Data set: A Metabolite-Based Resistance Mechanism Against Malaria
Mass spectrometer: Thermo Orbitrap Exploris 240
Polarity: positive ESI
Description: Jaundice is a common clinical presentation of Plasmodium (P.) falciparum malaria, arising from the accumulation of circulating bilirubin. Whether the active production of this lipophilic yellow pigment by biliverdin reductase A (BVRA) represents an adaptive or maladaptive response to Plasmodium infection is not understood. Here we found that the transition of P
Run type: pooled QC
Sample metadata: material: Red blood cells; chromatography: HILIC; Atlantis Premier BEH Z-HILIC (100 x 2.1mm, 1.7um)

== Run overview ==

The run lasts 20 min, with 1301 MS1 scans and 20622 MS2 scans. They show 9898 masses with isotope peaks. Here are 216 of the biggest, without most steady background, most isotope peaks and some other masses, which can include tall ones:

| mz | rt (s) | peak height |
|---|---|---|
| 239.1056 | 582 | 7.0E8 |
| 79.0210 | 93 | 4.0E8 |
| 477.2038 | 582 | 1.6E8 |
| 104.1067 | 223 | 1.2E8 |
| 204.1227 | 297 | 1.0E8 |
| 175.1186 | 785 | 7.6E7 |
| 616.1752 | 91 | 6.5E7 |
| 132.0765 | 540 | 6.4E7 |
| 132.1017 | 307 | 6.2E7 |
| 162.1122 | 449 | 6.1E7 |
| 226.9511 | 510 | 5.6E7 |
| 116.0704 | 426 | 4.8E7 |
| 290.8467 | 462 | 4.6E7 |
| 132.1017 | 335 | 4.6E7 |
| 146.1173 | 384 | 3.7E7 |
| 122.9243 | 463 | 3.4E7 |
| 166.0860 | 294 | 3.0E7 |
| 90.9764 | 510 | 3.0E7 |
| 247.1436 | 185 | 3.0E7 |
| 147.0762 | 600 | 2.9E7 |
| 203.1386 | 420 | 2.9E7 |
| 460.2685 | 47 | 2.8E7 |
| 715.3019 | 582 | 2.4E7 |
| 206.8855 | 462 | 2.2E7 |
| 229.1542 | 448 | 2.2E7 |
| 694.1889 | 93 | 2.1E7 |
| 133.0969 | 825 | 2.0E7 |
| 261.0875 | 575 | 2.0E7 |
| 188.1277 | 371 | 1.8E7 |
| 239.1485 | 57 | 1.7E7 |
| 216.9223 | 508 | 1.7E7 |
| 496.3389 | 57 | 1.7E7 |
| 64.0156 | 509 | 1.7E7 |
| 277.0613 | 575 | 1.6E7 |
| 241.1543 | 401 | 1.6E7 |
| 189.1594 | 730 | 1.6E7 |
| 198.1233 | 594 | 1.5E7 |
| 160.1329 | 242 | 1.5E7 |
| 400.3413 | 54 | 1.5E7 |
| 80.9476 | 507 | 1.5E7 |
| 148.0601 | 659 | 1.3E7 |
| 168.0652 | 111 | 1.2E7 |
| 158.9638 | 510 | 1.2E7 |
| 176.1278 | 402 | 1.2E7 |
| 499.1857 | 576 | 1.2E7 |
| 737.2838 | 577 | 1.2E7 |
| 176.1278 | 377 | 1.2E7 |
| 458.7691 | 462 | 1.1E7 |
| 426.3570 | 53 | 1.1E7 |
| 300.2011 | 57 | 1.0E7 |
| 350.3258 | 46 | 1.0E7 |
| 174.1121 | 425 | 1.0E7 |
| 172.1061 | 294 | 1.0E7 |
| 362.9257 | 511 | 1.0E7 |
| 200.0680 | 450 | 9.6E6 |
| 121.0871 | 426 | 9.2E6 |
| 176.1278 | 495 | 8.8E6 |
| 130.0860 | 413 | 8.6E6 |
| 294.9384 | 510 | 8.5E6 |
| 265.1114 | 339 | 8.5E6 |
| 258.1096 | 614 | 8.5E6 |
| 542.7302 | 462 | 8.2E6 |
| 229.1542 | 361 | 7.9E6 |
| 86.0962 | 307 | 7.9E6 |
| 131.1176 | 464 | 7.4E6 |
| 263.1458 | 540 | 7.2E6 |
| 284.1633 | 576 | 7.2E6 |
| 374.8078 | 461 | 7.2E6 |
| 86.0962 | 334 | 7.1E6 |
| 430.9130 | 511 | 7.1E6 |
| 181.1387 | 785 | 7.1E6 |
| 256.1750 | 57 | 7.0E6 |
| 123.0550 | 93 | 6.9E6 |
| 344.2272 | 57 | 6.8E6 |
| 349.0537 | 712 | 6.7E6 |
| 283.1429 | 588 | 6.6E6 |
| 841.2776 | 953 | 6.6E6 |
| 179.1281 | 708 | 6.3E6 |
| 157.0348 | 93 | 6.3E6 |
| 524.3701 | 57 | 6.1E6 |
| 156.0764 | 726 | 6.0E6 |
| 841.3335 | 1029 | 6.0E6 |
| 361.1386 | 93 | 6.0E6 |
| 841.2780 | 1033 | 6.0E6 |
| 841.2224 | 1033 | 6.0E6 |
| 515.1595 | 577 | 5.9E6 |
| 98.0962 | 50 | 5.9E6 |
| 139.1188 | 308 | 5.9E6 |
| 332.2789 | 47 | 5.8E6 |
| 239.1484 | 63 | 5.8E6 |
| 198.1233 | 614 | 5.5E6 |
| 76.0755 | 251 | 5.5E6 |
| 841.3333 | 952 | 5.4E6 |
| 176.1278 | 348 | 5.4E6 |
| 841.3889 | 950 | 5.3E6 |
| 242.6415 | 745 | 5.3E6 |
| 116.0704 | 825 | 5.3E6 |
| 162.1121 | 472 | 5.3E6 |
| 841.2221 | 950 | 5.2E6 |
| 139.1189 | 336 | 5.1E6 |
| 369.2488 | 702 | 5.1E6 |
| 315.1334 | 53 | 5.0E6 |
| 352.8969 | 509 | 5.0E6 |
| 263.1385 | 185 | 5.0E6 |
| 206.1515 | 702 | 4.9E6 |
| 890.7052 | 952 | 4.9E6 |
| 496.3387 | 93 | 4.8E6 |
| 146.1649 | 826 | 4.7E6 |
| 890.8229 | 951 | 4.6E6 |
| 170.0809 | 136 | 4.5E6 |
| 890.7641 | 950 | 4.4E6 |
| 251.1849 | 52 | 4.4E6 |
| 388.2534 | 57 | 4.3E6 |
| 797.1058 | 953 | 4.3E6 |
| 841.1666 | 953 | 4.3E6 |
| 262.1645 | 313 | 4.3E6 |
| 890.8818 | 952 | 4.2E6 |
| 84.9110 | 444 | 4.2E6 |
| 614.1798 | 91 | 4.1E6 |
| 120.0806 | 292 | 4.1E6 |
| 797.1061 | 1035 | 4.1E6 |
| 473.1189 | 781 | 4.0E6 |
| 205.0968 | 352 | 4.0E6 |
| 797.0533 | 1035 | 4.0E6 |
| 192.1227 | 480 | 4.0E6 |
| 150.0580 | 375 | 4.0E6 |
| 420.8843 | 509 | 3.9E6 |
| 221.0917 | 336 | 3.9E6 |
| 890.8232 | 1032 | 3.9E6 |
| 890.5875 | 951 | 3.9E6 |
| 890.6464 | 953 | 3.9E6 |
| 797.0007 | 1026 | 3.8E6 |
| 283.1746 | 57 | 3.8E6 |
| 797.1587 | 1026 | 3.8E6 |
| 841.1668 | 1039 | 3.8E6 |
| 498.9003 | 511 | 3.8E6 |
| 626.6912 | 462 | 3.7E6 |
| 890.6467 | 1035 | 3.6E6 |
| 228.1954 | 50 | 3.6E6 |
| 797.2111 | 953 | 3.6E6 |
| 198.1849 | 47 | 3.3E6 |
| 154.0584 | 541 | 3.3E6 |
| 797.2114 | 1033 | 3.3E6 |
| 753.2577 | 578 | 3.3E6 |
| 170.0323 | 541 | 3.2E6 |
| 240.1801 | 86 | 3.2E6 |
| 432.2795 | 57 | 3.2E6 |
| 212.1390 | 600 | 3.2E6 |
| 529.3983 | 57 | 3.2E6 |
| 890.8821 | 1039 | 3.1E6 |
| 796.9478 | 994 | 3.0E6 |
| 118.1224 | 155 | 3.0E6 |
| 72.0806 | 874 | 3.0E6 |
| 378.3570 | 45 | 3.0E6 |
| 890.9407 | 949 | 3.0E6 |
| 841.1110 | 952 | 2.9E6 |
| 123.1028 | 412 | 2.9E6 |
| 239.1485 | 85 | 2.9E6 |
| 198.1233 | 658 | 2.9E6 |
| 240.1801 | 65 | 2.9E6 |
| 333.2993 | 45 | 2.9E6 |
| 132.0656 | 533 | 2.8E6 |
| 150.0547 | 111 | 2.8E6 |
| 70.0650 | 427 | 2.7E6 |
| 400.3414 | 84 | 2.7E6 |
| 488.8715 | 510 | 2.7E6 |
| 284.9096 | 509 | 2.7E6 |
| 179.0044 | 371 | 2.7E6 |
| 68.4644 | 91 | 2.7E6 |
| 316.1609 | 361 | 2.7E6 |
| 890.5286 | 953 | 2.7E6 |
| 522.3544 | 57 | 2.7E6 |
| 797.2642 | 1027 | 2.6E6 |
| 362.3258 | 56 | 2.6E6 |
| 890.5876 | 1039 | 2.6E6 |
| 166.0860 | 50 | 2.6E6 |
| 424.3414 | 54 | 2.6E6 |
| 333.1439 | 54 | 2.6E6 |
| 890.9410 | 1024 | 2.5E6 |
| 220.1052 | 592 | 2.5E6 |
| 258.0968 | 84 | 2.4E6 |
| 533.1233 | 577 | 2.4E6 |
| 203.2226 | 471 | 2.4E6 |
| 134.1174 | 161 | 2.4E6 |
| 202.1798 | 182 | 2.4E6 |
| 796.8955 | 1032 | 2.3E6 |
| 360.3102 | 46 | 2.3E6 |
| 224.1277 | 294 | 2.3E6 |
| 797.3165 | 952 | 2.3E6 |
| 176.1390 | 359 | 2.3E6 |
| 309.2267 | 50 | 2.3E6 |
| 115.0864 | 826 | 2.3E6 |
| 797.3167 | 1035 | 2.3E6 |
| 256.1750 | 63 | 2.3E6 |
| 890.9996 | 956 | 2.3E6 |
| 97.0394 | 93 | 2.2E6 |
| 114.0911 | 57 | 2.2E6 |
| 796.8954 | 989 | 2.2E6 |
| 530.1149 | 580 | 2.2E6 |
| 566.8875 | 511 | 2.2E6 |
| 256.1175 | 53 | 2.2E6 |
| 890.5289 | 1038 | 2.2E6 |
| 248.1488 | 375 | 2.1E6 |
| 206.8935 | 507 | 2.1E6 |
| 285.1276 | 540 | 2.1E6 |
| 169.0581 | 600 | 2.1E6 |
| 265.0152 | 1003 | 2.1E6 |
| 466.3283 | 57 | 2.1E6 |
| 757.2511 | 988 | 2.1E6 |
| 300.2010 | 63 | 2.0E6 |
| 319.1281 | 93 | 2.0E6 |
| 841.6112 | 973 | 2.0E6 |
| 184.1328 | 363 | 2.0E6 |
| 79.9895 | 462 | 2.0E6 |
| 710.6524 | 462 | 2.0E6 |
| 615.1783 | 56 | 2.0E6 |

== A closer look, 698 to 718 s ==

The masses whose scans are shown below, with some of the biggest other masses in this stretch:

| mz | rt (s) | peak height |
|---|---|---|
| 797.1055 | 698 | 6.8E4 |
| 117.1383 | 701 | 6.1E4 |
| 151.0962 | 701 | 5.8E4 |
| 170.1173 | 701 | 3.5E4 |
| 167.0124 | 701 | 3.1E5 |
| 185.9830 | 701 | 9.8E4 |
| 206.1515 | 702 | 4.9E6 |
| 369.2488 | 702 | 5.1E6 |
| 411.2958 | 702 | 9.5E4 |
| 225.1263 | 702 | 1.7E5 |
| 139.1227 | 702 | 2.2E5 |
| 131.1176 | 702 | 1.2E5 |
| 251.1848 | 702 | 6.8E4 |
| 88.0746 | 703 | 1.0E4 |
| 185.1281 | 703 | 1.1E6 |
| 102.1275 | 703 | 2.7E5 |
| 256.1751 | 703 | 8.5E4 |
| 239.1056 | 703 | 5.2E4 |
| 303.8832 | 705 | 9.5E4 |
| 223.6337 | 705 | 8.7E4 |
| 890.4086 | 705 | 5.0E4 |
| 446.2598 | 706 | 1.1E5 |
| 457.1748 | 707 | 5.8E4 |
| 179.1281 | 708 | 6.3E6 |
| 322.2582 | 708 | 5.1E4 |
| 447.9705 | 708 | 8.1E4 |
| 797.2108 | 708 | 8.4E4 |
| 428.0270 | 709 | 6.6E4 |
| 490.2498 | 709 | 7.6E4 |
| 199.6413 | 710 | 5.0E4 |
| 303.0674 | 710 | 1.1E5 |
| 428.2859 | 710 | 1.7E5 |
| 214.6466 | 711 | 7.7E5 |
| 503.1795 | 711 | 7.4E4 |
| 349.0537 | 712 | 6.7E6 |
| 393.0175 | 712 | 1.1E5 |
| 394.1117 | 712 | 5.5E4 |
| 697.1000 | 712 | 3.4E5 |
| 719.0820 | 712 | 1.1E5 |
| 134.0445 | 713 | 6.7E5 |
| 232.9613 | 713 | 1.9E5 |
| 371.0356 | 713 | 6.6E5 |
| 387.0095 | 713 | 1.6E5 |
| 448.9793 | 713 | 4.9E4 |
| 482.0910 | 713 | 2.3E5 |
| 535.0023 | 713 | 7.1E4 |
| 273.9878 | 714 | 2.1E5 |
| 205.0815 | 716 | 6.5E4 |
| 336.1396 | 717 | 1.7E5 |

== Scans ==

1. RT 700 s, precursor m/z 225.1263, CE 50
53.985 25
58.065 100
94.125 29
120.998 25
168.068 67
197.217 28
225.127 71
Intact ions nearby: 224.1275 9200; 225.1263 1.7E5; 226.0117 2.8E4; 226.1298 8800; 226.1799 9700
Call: The ion is C8H21N2O3S+. A better scan would help confirm this. Estimated probability 0.97.
Annotated peaks: 58.065: C3H8N+; 168.068: C5H14NO3S+ (C3H7N lost); 225.127: C8H21N2O3S+ precursor

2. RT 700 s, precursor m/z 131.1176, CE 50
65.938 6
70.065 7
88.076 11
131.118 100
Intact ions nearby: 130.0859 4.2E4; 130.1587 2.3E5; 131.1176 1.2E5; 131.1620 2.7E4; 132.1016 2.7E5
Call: Ion C6H15N2O+, likely [M+H]+ of C6H14N2O; structure open. Estimated probability 0.77.
Annotated peaks: 70.065: C4H8N+ (C2H7NO lost); 88.076: C4H10NO+ (C2H5N lost); 131.118: C6H15N2O+ precursor

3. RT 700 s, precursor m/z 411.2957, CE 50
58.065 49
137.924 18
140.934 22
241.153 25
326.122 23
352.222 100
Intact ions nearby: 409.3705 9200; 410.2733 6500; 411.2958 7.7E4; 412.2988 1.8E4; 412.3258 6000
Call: The ion is C21H39N4O4+. A better scan would help confirm this. Estimated probability 0.97.
Annotated peaks: 58.065: C3H8N+; 241.153: C12H21N2O3+; 352.222: C18H30N3O4+ (C3H9N lost)

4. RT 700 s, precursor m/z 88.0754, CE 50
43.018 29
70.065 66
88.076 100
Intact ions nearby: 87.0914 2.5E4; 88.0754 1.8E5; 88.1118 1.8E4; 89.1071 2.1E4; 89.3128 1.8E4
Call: Ion C4H10NO+, likely [M+H]+ of C4H9NO; structure open. Estimated probability 0.88.
Possible structures for C4H9NO [M+H]+ (probability): Dimethylacetamide, CC(=O)N(C)C: 12%; 3-aminobutan-2-one, CC(=O)C(C)N: 7%; pyrrolidin-3-ol, OC1CCNC1: 4%; 2-(1-Aziridinyl)ethanol, OCCN1CC1: 3%; something else: 74%
Annotated peaks: 43.018: C2H3O+ (C2H7N lost); 70.065: C4H8N+ (H2O lost); 88.076: C4H10NO+ precursor

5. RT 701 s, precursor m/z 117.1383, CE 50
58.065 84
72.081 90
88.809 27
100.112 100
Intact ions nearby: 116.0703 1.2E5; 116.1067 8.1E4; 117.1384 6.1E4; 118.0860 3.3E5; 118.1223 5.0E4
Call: Ion C6H17N2+, likely [M+H]+ of C6H16N2; structure open. Estimated probability 0.98. Likely class: Organonitrogen compounds.
Annotated peaks: 58.065: C3H8N+ (C3H9N lost); 72.081: C4H10N+ (C2H7N lost); 100.112: C6H14N+ (NH3 lost)

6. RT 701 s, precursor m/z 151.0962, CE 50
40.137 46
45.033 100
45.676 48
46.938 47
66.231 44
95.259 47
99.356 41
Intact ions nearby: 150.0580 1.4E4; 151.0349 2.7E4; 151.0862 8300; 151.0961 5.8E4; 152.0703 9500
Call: Ion C6H15O4+, likely [M+H]+ of C6H14O4; structure open. Much of the strong signal is not assigned to this ion.

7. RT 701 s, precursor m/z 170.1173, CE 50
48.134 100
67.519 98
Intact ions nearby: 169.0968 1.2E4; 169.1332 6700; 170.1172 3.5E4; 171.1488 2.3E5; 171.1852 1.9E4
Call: The ion is C9H16NO2+. A better scan would help confirm this. Much of the strong signal is not assigned to this ion.

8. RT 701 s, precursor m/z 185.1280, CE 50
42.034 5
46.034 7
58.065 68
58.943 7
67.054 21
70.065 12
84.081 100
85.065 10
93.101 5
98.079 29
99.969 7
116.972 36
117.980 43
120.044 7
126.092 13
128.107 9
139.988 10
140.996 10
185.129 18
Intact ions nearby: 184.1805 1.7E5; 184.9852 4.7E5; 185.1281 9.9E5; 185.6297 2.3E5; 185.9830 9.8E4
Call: Likely multiply charged ion. Another ion of the same compound would help confirm this. Estimated probability 0.90.

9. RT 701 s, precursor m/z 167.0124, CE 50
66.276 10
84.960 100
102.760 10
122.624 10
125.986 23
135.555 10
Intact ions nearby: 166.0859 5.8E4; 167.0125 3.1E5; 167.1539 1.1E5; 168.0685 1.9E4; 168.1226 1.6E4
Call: Probably not a sample metabolite as such: calcium adduct ion, CaC5H7N2O2+. A better scan would help confirm this. Estimated probability 0.87.

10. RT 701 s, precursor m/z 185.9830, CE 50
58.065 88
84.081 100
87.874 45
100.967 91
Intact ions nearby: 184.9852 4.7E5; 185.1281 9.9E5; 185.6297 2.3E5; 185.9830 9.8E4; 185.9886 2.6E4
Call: Likely inorganic or metal-containing ion. A better scan would help confirm this. Estimated probability 0.78. The spectrum may be mixed.

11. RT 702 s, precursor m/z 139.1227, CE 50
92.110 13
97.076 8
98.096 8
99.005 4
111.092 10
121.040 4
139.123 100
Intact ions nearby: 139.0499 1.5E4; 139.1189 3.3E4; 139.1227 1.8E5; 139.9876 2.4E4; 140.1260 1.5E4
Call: The ion is C8H15N2+. Estimated probability 0.94.
Annotated peaks: 97.076: C5H9N2+ (C3H6 lost); 98.096: C6H12N+ (C2H3N lost); 111.092: C6H11N2+ (C2H4 lost); 139.123: C8H15N2+ precursor

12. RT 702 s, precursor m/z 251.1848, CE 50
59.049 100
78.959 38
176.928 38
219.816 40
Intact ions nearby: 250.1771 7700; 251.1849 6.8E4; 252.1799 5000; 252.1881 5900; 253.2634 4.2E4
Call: Tentative composition C12H27O5+. Much of the strong signal is not assigned to this ion.

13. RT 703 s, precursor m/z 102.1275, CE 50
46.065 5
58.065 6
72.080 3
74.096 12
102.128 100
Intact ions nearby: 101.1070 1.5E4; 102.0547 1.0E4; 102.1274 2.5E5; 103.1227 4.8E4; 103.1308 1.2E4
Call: [M+H]+ of C6H15N, probably Triethylamine, CCN(CC)CC. Estimated probability 0.71. Likely class: Organonitrogen compounds.
Possible structures for C6H15N [M+H]+ (probability): Triethylamine, CCN(CC)CC: 71%; something else: 29%
Annotated peaks: 46.065: C2H8N+ (C4H8 lost); 58.065: C3H8N+ (C3H8 lost); 72.080: C4H10N+ (C2H6 lost); 74.096: C4H12N+ (C2H4 lost); 102.128: C6H16N+ precursor

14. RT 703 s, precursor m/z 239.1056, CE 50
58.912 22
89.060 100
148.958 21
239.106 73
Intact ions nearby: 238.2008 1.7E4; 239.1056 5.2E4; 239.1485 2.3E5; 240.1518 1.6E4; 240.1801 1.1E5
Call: Tentative composition C8H19N2O4S+. Estimated probability 0.62. The spectrum may be mixed.
Possible structures for C8H18N2O4S [M+H]+ (probability): 4-(2-Hydroxyethyl)-1-piperazineethanesulfonic acid, O=S(=O)(O)CCN1CCN(CCO)CC1: 12%; something else: 88%
Annotated peaks: 89.060: C4H9O2+; 239.106: C8H19N2O4S+ precursor

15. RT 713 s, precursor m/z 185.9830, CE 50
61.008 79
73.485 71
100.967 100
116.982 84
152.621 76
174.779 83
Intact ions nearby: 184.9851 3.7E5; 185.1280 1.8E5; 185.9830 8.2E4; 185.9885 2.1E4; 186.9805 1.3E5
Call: Likely inorganic or metal-containing ion. A better scan would help confirm this. Estimated probability 0.78. The spectrum may be mixed.

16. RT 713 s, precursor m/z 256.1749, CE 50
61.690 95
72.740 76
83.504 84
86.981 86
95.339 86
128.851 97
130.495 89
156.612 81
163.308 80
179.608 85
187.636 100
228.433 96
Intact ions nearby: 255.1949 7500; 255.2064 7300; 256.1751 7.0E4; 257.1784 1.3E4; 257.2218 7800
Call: The ion is C10H26NO6+. Another ion of the same compound would help confirm this. Much of the strong signal is not assigned to this ion.

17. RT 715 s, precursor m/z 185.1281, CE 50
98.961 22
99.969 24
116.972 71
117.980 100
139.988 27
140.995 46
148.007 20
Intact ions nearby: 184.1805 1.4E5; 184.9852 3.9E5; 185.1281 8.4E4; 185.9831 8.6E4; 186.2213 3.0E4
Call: The ion is C9H17N2O2+. A better scan would help confirm this. Much of the strong signal is not assigned to this ion. The spectrum may be mixed.

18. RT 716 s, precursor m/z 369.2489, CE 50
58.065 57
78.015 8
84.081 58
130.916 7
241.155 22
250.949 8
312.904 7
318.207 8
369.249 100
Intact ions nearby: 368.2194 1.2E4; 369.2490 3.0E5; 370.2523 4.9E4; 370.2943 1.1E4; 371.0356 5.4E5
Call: Tentative composition C18H33N4O4+. Estimated probability 0.77.
Annotated peaks: 58.065: C3H8N+; 84.081: C5H10N+; 241.155: C12H21N2O3+; 369.249: C18H33N4O4+ precursor

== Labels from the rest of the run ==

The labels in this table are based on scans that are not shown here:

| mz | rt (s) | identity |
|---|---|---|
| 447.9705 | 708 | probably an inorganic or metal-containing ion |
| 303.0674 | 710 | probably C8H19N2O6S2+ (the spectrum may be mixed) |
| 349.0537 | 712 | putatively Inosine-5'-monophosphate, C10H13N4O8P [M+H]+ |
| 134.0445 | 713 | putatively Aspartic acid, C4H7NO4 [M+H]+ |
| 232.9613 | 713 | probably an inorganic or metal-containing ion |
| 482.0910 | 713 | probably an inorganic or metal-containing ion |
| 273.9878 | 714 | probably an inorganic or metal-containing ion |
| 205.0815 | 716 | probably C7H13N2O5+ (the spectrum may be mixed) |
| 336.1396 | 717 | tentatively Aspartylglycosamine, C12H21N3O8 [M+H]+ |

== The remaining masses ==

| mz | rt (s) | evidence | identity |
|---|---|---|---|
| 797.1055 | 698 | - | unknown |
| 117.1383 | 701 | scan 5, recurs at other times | probably C6H16N2 [M+H]+ (perhaps background, or a peak's tail) |
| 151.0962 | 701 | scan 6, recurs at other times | probably C6H14O4 [M+H]+ (the spectrum may be mixed) (perhaps background, or a peak's tail) |
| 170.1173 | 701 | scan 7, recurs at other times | probably C9H16NO2+ (the spectrum may be mixed) (perhaps background, or a peak's tail) |
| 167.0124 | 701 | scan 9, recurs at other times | probably a calcium adduct ion (perhaps background, or a peak's tail) |
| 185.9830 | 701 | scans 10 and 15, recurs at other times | probably an inorganic or metal-containing ion (perhaps background, or a peak's tail) |
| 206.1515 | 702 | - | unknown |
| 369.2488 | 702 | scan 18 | tentatively C18H33N4O4+ |
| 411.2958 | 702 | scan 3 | probably C21H39N4O4+ |
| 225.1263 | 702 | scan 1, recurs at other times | probably C8H21N2O3S+ (perhaps background, or a peak's tail) |
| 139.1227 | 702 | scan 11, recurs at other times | C8H15N2+ (perhaps background, or a peak's tail) |
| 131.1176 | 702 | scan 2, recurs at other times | probably C6H14N2O [M+H]+ (perhaps background, or a peak's tail) |
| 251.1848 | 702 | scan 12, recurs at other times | tentatively C12H27O5+ (the spectrum may be mixed) (perhaps background, or a peak's tail) |
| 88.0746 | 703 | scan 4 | probably C4H9NO [M+H]+ |
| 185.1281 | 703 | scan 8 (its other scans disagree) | probably a multiply charged ion |
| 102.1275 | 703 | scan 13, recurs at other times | likely Triethylamine, C6H15N [M+H]+, usually a lab contaminant (perhaps background, or a peak's tail) |
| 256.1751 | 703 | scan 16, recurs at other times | probably C10H26NO6+ (the spectrum may be mixed) (perhaps background, or a peak's tail) |
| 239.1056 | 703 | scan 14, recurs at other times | tentatively C8H19N2O4S+ (the spectrum may be mixed) (perhaps background, or a peak's tail) |
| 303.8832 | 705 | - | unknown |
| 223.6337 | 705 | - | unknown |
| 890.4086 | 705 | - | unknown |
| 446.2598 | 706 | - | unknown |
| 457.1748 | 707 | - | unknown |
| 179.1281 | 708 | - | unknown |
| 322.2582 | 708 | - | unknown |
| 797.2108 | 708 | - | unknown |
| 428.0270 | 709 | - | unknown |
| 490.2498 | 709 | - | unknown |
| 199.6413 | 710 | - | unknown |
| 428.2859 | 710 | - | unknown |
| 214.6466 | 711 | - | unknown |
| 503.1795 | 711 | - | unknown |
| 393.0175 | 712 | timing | probably [M+2Na-H]+ of the molecule that gives 349.0537 (putatively Inosine-5'-monophosphate) |
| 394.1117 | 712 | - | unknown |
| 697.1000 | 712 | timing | probably [2M+H]+ of the molecule that gives 349.0537 (putatively Inosine-5'-monophosphate) |
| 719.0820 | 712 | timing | probably [2M+Na]+ of the molecule that gives 349.0537 (putatively Inosine-5'-monophosphate) |
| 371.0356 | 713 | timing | probably [M+Na]+ of the molecule that gives 349.0537 (putatively Inosine-5'-monophosphate) |
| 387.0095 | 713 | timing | probably [M+K]+ of the molecule that gives 349.0537 (putatively Inosine-5'-monophosphate) |
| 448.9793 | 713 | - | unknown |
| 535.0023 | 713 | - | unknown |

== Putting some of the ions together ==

- At 712 s, 6 masses probably come from one molecule, putatively Inosine-5'-monophosphate (C10H13N4O8P): 349.0537 [M+H]+, 371.0356 [M+Na]+, 387.0095 [M+K]+, 393.0175 [M+2Na-H]+, 697.1000 [2M+H]+ and 719.0820 [2M+Na]+.